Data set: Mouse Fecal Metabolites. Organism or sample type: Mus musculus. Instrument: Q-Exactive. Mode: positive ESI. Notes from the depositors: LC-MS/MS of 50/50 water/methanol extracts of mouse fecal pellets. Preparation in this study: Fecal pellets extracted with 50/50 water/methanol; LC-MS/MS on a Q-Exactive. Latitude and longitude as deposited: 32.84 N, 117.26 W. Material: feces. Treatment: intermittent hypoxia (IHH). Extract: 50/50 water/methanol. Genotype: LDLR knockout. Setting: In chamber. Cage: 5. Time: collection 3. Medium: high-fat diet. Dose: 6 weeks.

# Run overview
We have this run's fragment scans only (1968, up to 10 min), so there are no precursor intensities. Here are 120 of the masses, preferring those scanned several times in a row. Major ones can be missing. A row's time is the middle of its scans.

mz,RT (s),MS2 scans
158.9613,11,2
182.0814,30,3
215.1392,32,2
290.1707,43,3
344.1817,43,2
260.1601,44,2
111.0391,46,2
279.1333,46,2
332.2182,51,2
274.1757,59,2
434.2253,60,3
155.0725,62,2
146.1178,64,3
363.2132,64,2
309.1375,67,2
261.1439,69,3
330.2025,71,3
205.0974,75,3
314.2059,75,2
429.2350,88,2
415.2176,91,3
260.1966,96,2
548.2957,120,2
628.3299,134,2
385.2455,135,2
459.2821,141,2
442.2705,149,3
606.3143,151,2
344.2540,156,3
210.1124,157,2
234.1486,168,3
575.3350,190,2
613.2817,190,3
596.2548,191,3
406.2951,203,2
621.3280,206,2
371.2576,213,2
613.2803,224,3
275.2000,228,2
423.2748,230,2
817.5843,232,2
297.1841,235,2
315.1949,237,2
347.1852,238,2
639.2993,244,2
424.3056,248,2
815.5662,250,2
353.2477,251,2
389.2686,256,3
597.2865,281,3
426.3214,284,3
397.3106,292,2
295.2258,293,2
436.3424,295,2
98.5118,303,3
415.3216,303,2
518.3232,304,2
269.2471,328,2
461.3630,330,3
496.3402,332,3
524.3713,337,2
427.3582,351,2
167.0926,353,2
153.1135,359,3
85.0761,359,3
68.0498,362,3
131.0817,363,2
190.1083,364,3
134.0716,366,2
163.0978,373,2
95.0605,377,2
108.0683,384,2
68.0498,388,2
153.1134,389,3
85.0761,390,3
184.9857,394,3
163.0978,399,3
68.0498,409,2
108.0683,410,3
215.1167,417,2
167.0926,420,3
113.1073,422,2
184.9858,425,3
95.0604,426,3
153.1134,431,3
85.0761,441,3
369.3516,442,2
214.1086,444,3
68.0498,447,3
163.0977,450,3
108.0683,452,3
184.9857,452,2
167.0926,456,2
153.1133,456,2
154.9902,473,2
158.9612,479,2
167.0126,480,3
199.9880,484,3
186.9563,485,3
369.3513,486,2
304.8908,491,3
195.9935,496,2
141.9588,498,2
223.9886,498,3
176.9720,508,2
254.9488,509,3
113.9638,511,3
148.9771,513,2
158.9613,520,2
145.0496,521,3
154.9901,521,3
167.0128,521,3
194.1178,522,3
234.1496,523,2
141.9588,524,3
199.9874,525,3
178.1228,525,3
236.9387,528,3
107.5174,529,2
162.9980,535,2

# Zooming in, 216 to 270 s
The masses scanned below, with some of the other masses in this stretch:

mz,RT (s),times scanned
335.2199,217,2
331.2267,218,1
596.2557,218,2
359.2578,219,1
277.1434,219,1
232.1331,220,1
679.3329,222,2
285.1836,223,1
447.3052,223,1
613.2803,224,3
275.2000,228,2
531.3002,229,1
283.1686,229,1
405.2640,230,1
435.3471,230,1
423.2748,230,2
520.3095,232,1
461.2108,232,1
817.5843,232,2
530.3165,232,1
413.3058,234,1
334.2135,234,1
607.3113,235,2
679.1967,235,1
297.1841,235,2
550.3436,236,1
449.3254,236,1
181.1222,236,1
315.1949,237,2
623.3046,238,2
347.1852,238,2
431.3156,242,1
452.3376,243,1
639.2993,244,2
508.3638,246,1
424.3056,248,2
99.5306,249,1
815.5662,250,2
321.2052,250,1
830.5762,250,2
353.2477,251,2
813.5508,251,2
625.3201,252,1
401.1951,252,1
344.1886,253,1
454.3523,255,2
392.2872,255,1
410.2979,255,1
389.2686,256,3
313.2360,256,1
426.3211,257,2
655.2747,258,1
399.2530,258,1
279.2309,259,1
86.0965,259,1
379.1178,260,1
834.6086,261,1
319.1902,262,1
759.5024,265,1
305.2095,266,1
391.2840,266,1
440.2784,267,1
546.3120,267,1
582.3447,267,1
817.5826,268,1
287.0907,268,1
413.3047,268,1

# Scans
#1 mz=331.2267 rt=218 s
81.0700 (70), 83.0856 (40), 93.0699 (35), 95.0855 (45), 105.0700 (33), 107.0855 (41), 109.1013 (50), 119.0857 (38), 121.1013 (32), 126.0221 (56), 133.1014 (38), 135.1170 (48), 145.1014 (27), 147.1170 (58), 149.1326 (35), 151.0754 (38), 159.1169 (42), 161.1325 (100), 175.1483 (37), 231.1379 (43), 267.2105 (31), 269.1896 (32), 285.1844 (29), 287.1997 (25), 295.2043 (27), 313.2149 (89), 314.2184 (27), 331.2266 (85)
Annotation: The ion is C21H31O3+. (p = 0.99). Likely class: Steroids and steroid derivatives.
Annotated peaks:
- 331.2266: C21H31O3+ precursor
- 313.2149: C21H29O2+
- 295.2043: C21H27O+
- 287.1997: C19H27O2+
- 285.1844: C19H25O2+
- 269.1896: C19H25O+
- 267.2105: C20H27+
- 231.1379: C15H19O2+
- 175.1483: C13H19+
- 161.1325: C12H17+
- 159.1169: C12H15+
- 151.0754: C9H11O2+
- 149.1326: C11H17+
- 147.1170: C11H15+
- 145.1014: C11H13+
- 135.1170: C10H15+
- 133.1014: C10H13+
- 121.1013: C9H13+
- 119.0857: C9H11+
- 109.1013: C8H13+
- 107.0855: C8H11+
- 105.0700: C8H9+
- 95.0855: C7H11+
- 93.0699: C7H9+
- 83.0856: C6H11+
- 81.0700: C6H9+

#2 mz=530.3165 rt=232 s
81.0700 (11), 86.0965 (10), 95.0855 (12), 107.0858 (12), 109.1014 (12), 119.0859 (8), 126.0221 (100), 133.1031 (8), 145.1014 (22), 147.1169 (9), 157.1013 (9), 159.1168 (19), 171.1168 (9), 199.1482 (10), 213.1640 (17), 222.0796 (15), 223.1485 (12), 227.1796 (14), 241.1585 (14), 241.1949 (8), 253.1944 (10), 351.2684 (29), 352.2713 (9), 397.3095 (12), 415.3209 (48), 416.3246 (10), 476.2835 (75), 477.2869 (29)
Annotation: C27H48NO7S+; most likely C27H47NO7S as [M+H]+. No structure assigned. (p = 0.71).
Structure candidates for C27H47NO7S [M+H]+, most likely first:
- CC(CCCC(=O)NCCS(=O)(=O)O)C1CCC2C3C(O)CC4CC(O)CCC4(C)C3CC(O)C12C (in silico) (0.14)
- other (0.86)
Annotated peaks:
- 476.2835: C27H42NO4S+
- 351.2684: C25H35O+
- 253.1944: C19H25+
- 241.1949: C18H25+
- 241.1585: C17H21O+
- 227.1796: C17H23+
- 223.1485: C17H19+
- 222.0796: C8H16NO4S+
- 213.1640: C16H21+
- 199.1482: C15H19+
- 171.1168: C13H15+
- 159.1168: C12H15+
- 157.1013: C12H13+
- 147.1169: C11H15+
- 145.1014: C11H13+
- 126.0221: C2H8NO3S+
- 119.0859: C9H11+
- 109.1014: C8H13+
- 107.0858: C8H11+
- 95.0855: C7H11+
- 86.0965: C5H12N+
- 81.0700: C6H9+

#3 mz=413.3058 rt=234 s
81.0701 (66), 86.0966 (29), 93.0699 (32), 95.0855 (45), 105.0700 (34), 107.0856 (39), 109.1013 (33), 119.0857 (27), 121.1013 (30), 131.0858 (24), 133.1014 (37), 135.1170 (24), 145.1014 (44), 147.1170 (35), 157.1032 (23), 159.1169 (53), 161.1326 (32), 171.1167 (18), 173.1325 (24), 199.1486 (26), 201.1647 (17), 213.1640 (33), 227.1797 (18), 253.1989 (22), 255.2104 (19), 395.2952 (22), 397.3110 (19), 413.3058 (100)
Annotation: Precursor loses H2O to 395.2952. Fragments with one fitting formula: 173.1325 C13H17+, 171.1167 C13H15+, 161.1326 C12H17+, 159.1169 C12H15+, 147.1170 C11H15+, 145.1014 C11H13+, 135.1170 C10H15+, 133.1014 C10H13+, 131.0858 C10H11+, 121.1013 C9H13+, 119.0857 C9H11+, 109.1013 C8H13+, 107.0856 C8H11+, 105.0700 C8H9+, 95.0855 C7H11+, 93.0699 C7H9+, 86.0966 C5H12N+, 81.0701 C6H9+.

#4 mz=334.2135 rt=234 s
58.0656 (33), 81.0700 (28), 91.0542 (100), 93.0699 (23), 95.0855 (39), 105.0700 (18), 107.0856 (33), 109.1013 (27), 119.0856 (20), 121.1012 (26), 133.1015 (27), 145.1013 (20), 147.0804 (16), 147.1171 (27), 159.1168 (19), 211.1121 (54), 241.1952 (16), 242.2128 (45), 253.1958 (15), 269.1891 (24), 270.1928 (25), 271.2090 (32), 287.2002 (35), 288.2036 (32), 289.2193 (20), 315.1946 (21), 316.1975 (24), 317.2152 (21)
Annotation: Fragments with one fitting formula: 159.1168 C12H15+, 147.1171 C11H15+, 145.1013 C11H13+, 133.1015 C10H13+, 121.1012 C9H13+, 119.0856 C9H11+, 109.1013 C8H13+, 107.0856 C8H11+, 105.0700 C8H9+, 95.0855 C7H11+, 93.0699 C7H9+, 91.0542 C7H7+, 81.0700 C6H9+, 58.0656 C3H8N+. Often a marker: 91.0542 (benzyl or tropylium); isomers are possible.

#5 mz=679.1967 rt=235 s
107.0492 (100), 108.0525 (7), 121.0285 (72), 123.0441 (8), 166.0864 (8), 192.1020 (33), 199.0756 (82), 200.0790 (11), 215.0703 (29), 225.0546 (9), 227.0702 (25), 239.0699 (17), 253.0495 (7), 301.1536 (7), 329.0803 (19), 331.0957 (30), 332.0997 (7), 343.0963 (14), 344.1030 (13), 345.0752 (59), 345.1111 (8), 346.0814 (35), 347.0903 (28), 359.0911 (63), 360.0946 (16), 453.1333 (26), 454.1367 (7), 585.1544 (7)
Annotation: C42H31O9+; most likely C42H30O9 as [M+H]+. No structure assigned. (p = 0.81).
Structure candidates for C42H30O9 [M+H]+, most likely first:
- alpha-Viniferin, Oc1ccc(C2Oc3cc(O)cc4c3C2c2cc(O)cc3c2C(c2cc(O)cc5c2C4C(c2ccc(O)cc2)O5)C(c2ccc(O)cc2)O3)cc1 (0.06)
- Oc1ccc(-c2oc3cc(O)c4c5c3c2-c2cc(O)cc(O)c2C(c2ccc(O)cc2)C5C(c2cc(O)cc(O)c2)C4c2ccc(O)cc2)cc1 (in silico) (0.04)
- other (0.90)
Annotated peaks:
- 585.1544: C36H25O8+
- 453.1333: C28H21O6+
- 359.0911: C22H15O5+
- 347.0903: C21H15O5+
- 346.0814: C21H14O5+•
- 345.1111: C22H17O4+
- 345.0752: C21H13O5+
- 344.1030: C22H16O4+•
- 343.0963: C22H15O4+
- 331.0957: C21H15O4+
- 329.0803: C21H13O4+
- 253.0495: C15H9O4+
- 239.0699: C15H11O3+
- 227.0702: C14H11O3+
- 225.0546: C14H9O3+
- 215.0703: C13H11O3+
- 199.0756: C13H11O2+
- 123.0441: C7H7O2+
- 121.0285: C7H5O2+
- 107.0492: C7H7O+

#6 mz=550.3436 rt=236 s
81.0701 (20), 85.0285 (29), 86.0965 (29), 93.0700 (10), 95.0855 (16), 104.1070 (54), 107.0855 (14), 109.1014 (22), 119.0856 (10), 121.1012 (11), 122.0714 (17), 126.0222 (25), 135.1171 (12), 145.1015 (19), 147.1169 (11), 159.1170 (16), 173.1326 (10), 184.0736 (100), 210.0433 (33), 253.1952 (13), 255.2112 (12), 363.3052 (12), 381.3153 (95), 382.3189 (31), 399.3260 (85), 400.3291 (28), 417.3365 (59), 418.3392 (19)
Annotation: Fragments with one fitting formula: 173.1326 C13H17+, 159.1170 C12H15+, 147.1169 C11H15+, 145.1015 C11H13+, 135.1171 C10H15+, 121.1012 C9H13+, 119.0856 C9H11+, 109.1014 C8H13+, 107.0855 C8H11+, 104.1070 C5H14NO+, 95.0855 C7H11+, 93.0700 C7H9+, 86.0965 C5H12N+, 85.0285 C4H5O2+, 81.0701 C6H9+. Often a marker: 104.1070 (choline); isomers are possible.

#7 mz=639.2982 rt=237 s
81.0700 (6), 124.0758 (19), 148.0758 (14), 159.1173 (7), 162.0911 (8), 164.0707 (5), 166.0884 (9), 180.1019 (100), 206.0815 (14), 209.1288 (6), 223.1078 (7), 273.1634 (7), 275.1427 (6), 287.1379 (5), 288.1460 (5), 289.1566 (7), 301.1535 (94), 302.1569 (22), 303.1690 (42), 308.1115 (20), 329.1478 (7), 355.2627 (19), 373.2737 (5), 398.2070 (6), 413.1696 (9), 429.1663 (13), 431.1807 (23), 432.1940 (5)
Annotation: Fragments with one fitting formula: 159.1173 C12H15+, 81.0700 C6H9+.

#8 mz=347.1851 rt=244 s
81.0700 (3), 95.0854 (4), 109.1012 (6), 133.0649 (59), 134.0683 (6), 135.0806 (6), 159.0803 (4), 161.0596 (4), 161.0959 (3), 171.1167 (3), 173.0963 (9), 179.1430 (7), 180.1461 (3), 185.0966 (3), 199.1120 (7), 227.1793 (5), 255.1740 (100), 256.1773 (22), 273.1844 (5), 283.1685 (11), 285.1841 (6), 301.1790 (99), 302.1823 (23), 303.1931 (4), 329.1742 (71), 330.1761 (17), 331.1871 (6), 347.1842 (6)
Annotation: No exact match. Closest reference: Gibberellin A12, C=C1CC23CC1CCC2C1(C)CCCC(C)(C(=O)O)C1C3C(=O)O ([M+H]+ 333.2060), shifted by +13.9793 (+O -H2). Formula C20H26O5, [M+H]+. Treat the relationship as a lead only.
Annotated peaks:
- 347.1842: C20H27O5+ precursor
- 329.1742: C20H25O4+
- 301.1790: C19H25O3+
- 283.1685: C19H23O2+
- 273.1844: C18H25O2+
- 255.1740: C18H23O+
- 199.1120: C14H15O+
- 185.0966: C13H13O+
- 173.0963: C12H13O+
- 171.1167: C13H15+
- 161.0959: C11H13O+
- 159.0803: C11H11O+
- 135.0806: C9H11O+
- 133.0649: C9H9O+
- 109.1012: C8H13+
- 95.0854: C7H11+
- 81.0700: C6H9+

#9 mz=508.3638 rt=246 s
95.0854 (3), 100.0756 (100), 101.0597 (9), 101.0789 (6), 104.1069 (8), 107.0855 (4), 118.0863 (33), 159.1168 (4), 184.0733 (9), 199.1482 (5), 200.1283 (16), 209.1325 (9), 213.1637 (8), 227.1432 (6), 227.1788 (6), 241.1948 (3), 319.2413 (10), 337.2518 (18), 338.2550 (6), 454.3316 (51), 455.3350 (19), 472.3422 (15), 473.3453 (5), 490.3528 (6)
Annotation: Val-CA, CC(C)C(NC(=O)CCC(C)C1CCC2C3C(O)CC4CC(O)CCC4(C)C3CC(O)C12C)C(=O)O or a close isomer (C29H49NO6, [M+H]+). (p = 0.93).
Annotated peaks:
- 490.3528: C29H48NO5+
- 472.3422: C29H46NO4+
- 454.3316: C29H44NO3+
- 227.1788: C17H23+
- 227.1432: C16H19O+
- 213.1637: C16H21+
- 209.1325: C16H17+
- 200.1283: C10H18NO3+
- 199.1482: C15H19+
- 159.1168: C12H15+
- 118.0863: C5H12NO2+
- 104.1069: C5H14NO+
- 101.0597: C5H9O2+
- 100.0756: C5H10NO+

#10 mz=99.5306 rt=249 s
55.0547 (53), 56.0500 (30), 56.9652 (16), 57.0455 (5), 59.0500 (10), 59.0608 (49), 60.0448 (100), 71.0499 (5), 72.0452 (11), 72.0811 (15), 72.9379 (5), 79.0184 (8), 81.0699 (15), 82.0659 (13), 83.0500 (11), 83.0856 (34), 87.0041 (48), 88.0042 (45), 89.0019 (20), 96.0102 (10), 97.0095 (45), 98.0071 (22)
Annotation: No annotation.

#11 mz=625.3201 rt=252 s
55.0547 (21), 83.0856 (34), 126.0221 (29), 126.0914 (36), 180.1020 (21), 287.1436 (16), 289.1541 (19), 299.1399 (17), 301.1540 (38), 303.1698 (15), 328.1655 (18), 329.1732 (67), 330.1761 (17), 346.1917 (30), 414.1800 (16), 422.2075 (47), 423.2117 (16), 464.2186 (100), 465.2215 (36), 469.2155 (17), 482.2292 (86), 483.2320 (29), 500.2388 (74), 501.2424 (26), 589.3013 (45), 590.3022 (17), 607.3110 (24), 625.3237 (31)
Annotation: C33H45N4O8+; most likely C33H44N4O8 as [M+H]+. No structure assigned. (p = 0.97). Likely class: Tetrapyrroles and derivatives.
Annotated peaks:
- 625.3237: C33H45N4O8+ precursor
- 607.3110: C33H43N4O7+
- 589.3013: C33H41N4O6+
- 500.2388: C26H34N3O7+
- 482.2292: C26H32N3O6+
- 464.2186: C26H30N3O5+
- 422.2075: C24H28N3O4+
- 346.1917: C22H24N3O+
- 328.1655: C18H22N3O3+
- 303.1698: C17H23N2O3+
- 301.1540: C17H21N2O3+
- 299.1399: C17H19N2O3+
- 289.1541: C16H21N2O3+
- 180.1020: C10H14NO2+
- 126.0914: C7H12NO+
- 83.0856: C6H11+
- 55.0547: C4H7+

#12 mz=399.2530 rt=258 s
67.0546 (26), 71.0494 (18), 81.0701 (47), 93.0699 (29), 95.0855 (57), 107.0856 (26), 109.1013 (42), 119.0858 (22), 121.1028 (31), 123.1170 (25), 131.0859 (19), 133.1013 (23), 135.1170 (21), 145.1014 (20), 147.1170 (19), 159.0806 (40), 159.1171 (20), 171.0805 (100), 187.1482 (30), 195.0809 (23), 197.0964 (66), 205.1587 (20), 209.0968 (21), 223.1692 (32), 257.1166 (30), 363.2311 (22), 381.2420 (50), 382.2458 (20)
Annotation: The ion is C25H35O4+. (p = 0.99).
Annotated peaks:
- 381.2420: C25H33O3+
- 363.2311: C25H31O2+
- 257.1166: C16H17O3+
- 223.1692: C14H23O2+
- 209.0968: C15H13O+
- 205.1587: C14H21O+
- 197.0964: C14H13O+
- 195.0809: C14H11O+
- 187.1482: C14H19+
- 171.0805: C12H11O+
- 159.1171: C12H15+
- 159.0806: C11H11O+
- 147.1170: C11H15+
- 145.1014: C11H13+
- 135.1170: C10H15+
- 133.1013: C10H13+
- 131.0859: C10H11+
- 123.1170: C9H15+
- 119.0858: C9H11+
- 109.1013: C8H13+
- 107.0856: C8H11+
- 95.0855: C7H11+
- 93.0699: C7H9+
- 81.0701: C6H9+
- 71.0494: C4H7O+
- 67.0546: C5H7+

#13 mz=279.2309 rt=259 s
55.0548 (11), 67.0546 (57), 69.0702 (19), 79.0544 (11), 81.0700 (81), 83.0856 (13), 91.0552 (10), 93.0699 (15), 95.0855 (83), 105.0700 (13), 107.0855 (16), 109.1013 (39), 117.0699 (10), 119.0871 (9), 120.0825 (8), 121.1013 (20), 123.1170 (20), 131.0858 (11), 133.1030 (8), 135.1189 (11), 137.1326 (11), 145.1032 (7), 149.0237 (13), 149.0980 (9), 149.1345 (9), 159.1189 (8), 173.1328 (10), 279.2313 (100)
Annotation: The ion is C18H31O2+. (p = 1.00). Likely class: Fatty Acyls.
Annotated peaks:
- 279.2313: C18H31O2+ precursor
- 137.1326: C10H17+
- 131.0858: C10H11+
- 123.1170: C9H15+
- 121.1013: C9H13+
- 117.0699: C9H9+
- 109.1013: C8H13+
- 107.0855: C8H11+
- 105.0700: C8H9+
- 95.0855: C7H11+
- 93.0699: C7H9+
- 91.0552: C7H7+
- 83.0856: C6H11+
- 81.0700: C6H9+
- 79.0544: C6H7+
- 69.0702: C5H9+
- 67.0546: C5H7+
- 55.0548: C4H7+

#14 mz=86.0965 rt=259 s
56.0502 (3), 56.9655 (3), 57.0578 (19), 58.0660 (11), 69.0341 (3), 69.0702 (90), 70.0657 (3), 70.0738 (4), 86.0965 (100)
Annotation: C5H12N+; most likely C5H11N as [M+H]+. No structure assigned. (p = 0.81).
Annotated peaks:
- 86.0965: C5H12N+ precursor
- 69.0702: C5H9+
- 58.0660: C3H8N+

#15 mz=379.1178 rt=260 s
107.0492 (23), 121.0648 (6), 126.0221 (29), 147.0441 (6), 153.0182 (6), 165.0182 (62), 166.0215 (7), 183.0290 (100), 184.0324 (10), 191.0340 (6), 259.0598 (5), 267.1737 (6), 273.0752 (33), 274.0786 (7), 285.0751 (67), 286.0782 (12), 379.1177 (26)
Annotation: C22H19O6+; most likely C22H18O6 as [M+H]+. No structure assigned. (p = 0.98). Likely class: Diarylheptanoids.
Structure candidates for C22H18O6 [M+H]+, most likely first:
- Phelligrin A, O=C1CC(c2ccc(O)cc2)Oc2cc(O)c(Cc3ccccc3O)c(O)c21 (0.13)
- O=C1CC(c2ccc(O)cc2)Oc2c(Cc3ccccc3O)c(O)cc(O)c21 (in silico) (0.04)
- other (0.83)
Annotated peaks:
- 379.1177: C22H19O6+ precursor
- 285.0751: C16H13O5+
- 273.0752: C15H13O5+
- 259.0598: C14H11O5+
- 191.0340: C10H7O4+
- 183.0290: C8H7O5+
- 165.0182: C8H5O4+
- 153.0182: C7H5O4+
- 147.0441: C9H7O2+
- 121.0648: C8H9O+
- 107.0492: C7H7O+

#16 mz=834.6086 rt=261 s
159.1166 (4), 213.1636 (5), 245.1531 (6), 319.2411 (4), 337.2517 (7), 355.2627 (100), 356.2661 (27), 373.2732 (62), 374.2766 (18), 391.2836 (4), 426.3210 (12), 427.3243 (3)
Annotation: Tentative composition C48H84NO10+. (p = 0.62).
Annotated peaks:
- 426.3210: C24H44NO5+
- 373.2732: C24H37O3+
- 355.2627: C24H35O2+
- 337.2517: C24H33O+
- 319.2411: C24H31+
- 245.1531: C16H21O2+
- 213.1636: C16H21+

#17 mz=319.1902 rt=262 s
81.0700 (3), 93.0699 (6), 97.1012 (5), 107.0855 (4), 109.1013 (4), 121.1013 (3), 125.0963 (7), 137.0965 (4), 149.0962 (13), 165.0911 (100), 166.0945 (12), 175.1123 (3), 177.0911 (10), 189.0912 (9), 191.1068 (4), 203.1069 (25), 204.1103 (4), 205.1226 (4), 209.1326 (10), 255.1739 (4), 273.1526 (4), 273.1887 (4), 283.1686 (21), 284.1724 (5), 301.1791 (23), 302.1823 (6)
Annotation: The ion is C19H27O4+. (p = 1.00).
Annotated peaks:
- 301.1791: C19H25O3+
- 283.1686: C19H23O2+
- 255.1739: C18H23O+
- 209.1326: C16H17+
- 205.1226: C13H17O2+
- 203.1069: C13H15O2+
- 191.1068: C12H15O2+
- 189.0912: C12H13O2+
- 177.0911: C11H13O2+
- 165.0911: C10H13O2+
- 149.0962: C10H13O+
- 137.0965: C9H13O+
- 125.0963: C8H13O+
- 109.1013: C8H13+
- 97.1012: C7H13+
- 93.0699: C7H9+

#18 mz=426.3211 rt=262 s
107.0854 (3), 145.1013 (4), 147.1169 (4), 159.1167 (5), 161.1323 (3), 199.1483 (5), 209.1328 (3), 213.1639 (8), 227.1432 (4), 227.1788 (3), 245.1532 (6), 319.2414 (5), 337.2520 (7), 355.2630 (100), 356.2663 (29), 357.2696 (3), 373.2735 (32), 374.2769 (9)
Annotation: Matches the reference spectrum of cholic acid. Formula C24H40O5, ion [M+NH4]+, structure CC(CCC(=O)O)C1CCC2C3C(O)CC4CC(O)CCC4(C)C3CC(O)C12C.
Annotated peaks:
- 373.2735: C24H37O3+
- 355.2630: C24H35O2+
- 337.2520: C24H33O+
- 227.1788: C17H23+
- 227.1432: C16H19O+
- 213.1639: C16H21+
- 209.1328: C16H17+
- 199.1483: C15H19+
- 161.1323: C12H17+
- 159.1167: C12H15+
- 147.1169: C11H15+
- 145.1013: C11H13+
- 107.0854: C8H11+

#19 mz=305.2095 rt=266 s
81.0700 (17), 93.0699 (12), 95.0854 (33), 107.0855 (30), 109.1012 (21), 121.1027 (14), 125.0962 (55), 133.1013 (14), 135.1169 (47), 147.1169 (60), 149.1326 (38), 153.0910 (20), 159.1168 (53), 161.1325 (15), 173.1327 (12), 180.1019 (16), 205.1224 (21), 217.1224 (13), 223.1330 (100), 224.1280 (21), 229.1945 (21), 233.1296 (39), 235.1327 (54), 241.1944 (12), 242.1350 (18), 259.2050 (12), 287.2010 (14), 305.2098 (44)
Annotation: The ion is C19H29O3+. (p = 1.00).
Annotated peaks:
- 305.2098: C19H29O3+ precursor
- 287.2010: C19H27O2+
- 259.2050: C18H27O+
- 241.1944: C18H25+
- 235.1327: C14H19O3+
- 229.1945: C17H25+
- 223.1330: C13H19O3+
- 217.1224: C14H17O2+
- 205.1224: C13H17O2+
- 173.1327: C13H17+
- 161.1325: C12H17+
- 159.1168: C12H15+
- 153.0910: C9H13O2+
- 149.1326: C11H17+
- 147.1169: C11H15+
- 135.1169: C10H15+
- 133.1013: C10H13+
- 125.0962: C8H13O+
- 109.1012: C8H13+
- 107.0855: C8H11+
- 95.0854: C7H11+
- 93.0699: C7H9+
- 81.0700: C6H9+

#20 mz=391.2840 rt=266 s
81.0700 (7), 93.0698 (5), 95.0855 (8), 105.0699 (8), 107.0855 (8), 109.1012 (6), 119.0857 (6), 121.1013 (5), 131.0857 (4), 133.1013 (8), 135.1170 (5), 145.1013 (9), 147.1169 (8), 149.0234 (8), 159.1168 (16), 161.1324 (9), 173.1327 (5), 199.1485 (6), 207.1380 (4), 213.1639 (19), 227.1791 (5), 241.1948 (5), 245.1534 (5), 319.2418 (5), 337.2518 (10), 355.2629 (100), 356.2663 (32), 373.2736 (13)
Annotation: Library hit: cholic acid; C24H40O5; [M+H-H2O]+; CC(CCC(=O)O)C1CCC2C3C(O)CC4CC(O)CCC4(C)C3CC(O)C12C. The isomer 1beta,3alpha,7alpha-Trihydroxy-5beta-cholan-24-oic Acid (CC(CCC(=O)O)C1CCC2C3C(O)CC4CC(O)CC(O)C4(C)C3CCC12C) fits about as well.
Annotated peaks:
- 373.2736: C24H37O3+
- 355.2629: C24H35O2+
- 337.2518: C24H33O+
- 319.2418: C24H31+
- 245.1534: C16H21O2+
- 241.1948: C18H25+
- 227.1791: C17H23+
- 213.1639: C16H21+
- 207.1380: C13H19O2+
- 199.1485: C15H19+
- 173.1327: C13H17+
- 161.1324: C12H17+
- 159.1168: C12H15+
- 147.1169: C11H15+
- 145.1013: C11H13+
- 135.1170: C10H15+
- 133.1013: C10H13+
- 131.0857: C10H11+
- 121.1013: C9H13+
- 119.0857: C9H11+
- 109.1012: C8H13+
- 107.0855: C8H11+
- 105.0699: C8H9+

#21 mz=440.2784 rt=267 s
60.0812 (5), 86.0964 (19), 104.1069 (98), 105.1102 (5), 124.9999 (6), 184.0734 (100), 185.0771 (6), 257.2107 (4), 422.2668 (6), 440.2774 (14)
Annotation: lysophosphatidylcholine; LPC 12:0; C20H42NO7P; [M+H]+. Branching and the place of the chain on the backbone are not determined.
Annotated peaks:
- 440.2774: C20H43NO7P+ precursor
- 422.2668: C20H41NO6P+
- 184.0734: C5H15NO4P+
- 124.9999: C2H6O4P+
- 104.1069: C5H14NO+
- 86.0964: C5H12N+
- 60.0812: C3H10N+

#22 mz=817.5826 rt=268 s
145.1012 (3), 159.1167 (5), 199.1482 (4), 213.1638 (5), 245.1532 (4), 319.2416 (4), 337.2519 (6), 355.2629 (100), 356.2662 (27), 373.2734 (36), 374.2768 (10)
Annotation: The ion is C48H81O10+. (p = 1.00).
Annotated peaks:
- 373.2734: C24H37O3+
- 355.2629: C24H35O2+
- 337.2519: C24H33O+
- 245.1532: C16H21O2+
- 213.1638: C16H21+
- 159.1167: C12H15+

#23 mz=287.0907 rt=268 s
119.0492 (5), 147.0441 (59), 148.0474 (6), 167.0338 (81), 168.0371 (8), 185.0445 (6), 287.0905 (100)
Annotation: Putatively Sakuranetin (C16H14O5, [M+H]+): COc1cc(O)c2c(c1)OC(c1ccc(O)cc1)CC2=O.
Annotated peaks:
- 287.0905: C16H15O5+ precursor
- 167.0338: C8H7O4+
- 147.0441: C9H7O2+
- 119.0492: C8H7O+

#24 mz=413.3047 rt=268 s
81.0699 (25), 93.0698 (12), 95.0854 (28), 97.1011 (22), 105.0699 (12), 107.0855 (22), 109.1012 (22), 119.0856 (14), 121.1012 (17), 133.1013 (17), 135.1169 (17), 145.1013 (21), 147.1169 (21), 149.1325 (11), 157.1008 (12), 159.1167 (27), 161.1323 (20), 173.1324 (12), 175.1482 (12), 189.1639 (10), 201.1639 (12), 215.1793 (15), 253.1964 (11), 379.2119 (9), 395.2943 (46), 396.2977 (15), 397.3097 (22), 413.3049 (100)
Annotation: The ion is C27H41O3+. (p = 1.00).
Annotated peaks:
- 413.3049: C27H41O3+ precursor
- 395.2943: C27H39O2+
- 253.1964: C19H25+
- 215.1793: C16H23+
- 201.1639: C15H21+
- 189.1639: C14H21+
- 175.1482: C13H19+
- 173.1324: C13H17+
- 161.1323: C12H17+
- 159.1167: C12H15+
- 157.1008: C12H13+
- 149.1325: C11H17+
- 147.1169: C11H15+
- 145.1013: C11H13+
- 135.1169: C10H15+
- 133.1013: C10H13+
- 121.1012: C9H13+
- 119.0856: C9H11+
- 109.1012: C8H13+
- 107.0855: C8H11+
- 105.0699: C8H9+
- 97.1011: C7H13+
- 95.0854: C7H11+
- 93.0698: C7H9+
- 81.0699: C6H9+

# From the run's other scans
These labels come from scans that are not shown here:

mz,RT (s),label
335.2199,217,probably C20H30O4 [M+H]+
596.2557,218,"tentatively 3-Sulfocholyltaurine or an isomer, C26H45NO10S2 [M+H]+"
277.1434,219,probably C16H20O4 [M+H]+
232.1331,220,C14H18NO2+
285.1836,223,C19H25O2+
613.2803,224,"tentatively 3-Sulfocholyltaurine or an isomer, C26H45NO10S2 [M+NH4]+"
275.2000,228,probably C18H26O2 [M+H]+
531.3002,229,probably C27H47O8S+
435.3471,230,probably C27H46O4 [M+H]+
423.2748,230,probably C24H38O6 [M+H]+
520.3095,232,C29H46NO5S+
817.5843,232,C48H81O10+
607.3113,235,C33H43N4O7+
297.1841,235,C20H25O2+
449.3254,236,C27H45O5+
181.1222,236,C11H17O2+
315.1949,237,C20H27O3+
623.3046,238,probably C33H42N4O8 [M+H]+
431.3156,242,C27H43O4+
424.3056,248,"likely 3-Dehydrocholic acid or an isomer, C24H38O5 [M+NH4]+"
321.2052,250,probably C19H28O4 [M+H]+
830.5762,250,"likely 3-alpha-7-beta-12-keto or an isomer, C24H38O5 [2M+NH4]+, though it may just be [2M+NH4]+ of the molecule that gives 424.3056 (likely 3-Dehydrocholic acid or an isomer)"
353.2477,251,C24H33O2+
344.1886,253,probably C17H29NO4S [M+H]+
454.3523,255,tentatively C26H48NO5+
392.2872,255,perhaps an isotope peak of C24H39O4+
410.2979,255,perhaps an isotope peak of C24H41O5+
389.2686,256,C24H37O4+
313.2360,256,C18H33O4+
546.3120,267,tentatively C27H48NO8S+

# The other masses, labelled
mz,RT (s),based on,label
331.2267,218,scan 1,C21H31O3+
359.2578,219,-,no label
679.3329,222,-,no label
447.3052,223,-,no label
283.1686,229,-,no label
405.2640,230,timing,probably [M+H-H2O]+ of the molecule that gives 423.2748 (C24H38O6)
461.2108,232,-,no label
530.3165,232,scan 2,probably C27H47NO7S [M+H]+
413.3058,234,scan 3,no label
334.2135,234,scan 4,no label
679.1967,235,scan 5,probably C42H30O9 [M+H]+
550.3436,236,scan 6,no label
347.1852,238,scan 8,probably C20H26O5 [M+H]+
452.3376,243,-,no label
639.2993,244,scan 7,no label
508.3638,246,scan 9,"Val-CA or an isomer, C29H49NO6 [M+H]+"
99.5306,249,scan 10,no label
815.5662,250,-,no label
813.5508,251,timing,probably [2M+H]+ of the molecule that gives 424.3056 (likely 3-Dehydrocholic acid or an isomer)
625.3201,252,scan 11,probably C33H44N4O8 [M+H]+
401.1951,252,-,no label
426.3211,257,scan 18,"putatively cholic acid, C24H40O5 [M+NH4]+"
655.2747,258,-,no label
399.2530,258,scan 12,C25H35O4+
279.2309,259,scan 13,C18H31O2+
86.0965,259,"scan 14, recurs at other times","probably C5H11N [M+H]+ (perhaps background, or a peak's tail)"
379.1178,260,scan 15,probably C22H18O6 [M+H]+
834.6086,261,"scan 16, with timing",probably [2M+NH4]+ of the molecule that gives 426.3211 (putatively cholic acid)
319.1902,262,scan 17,C19H27O4+
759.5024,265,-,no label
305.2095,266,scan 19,C19H29O3+
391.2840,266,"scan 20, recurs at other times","putatively cholic acid or an isomer, C24H40O5 [M+H-H2O]+ (perhaps background, or a peak's tail)"
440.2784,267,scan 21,"LPC 12:0, C20H42NO7P [M+H]+"
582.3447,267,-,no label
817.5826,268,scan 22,C48H81O10+
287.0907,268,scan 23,"putatively Sakuranetin, C16H14O5 [M+H]+"
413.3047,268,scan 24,C27H41O3+

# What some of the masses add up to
- At 230 s, 2 masses probably come from one molecule, C24H38O6: 423.2748 [M+H]+ and 405.2640 [M+H-H2O]+.
- At 248 s, 2 masses probably come from one molecule, likely 3-Dehydrocholic acid or an isomer (C24H38O5): 424.3056 [M+NH4]+ and 813.5508 [2M+H]+.
- At 257 s, 2 masses probably come from one molecule, putatively cholic acid (C24H40O5): 426.3211 [M+NH4]+ and 834.6086 [2M+NH4]+.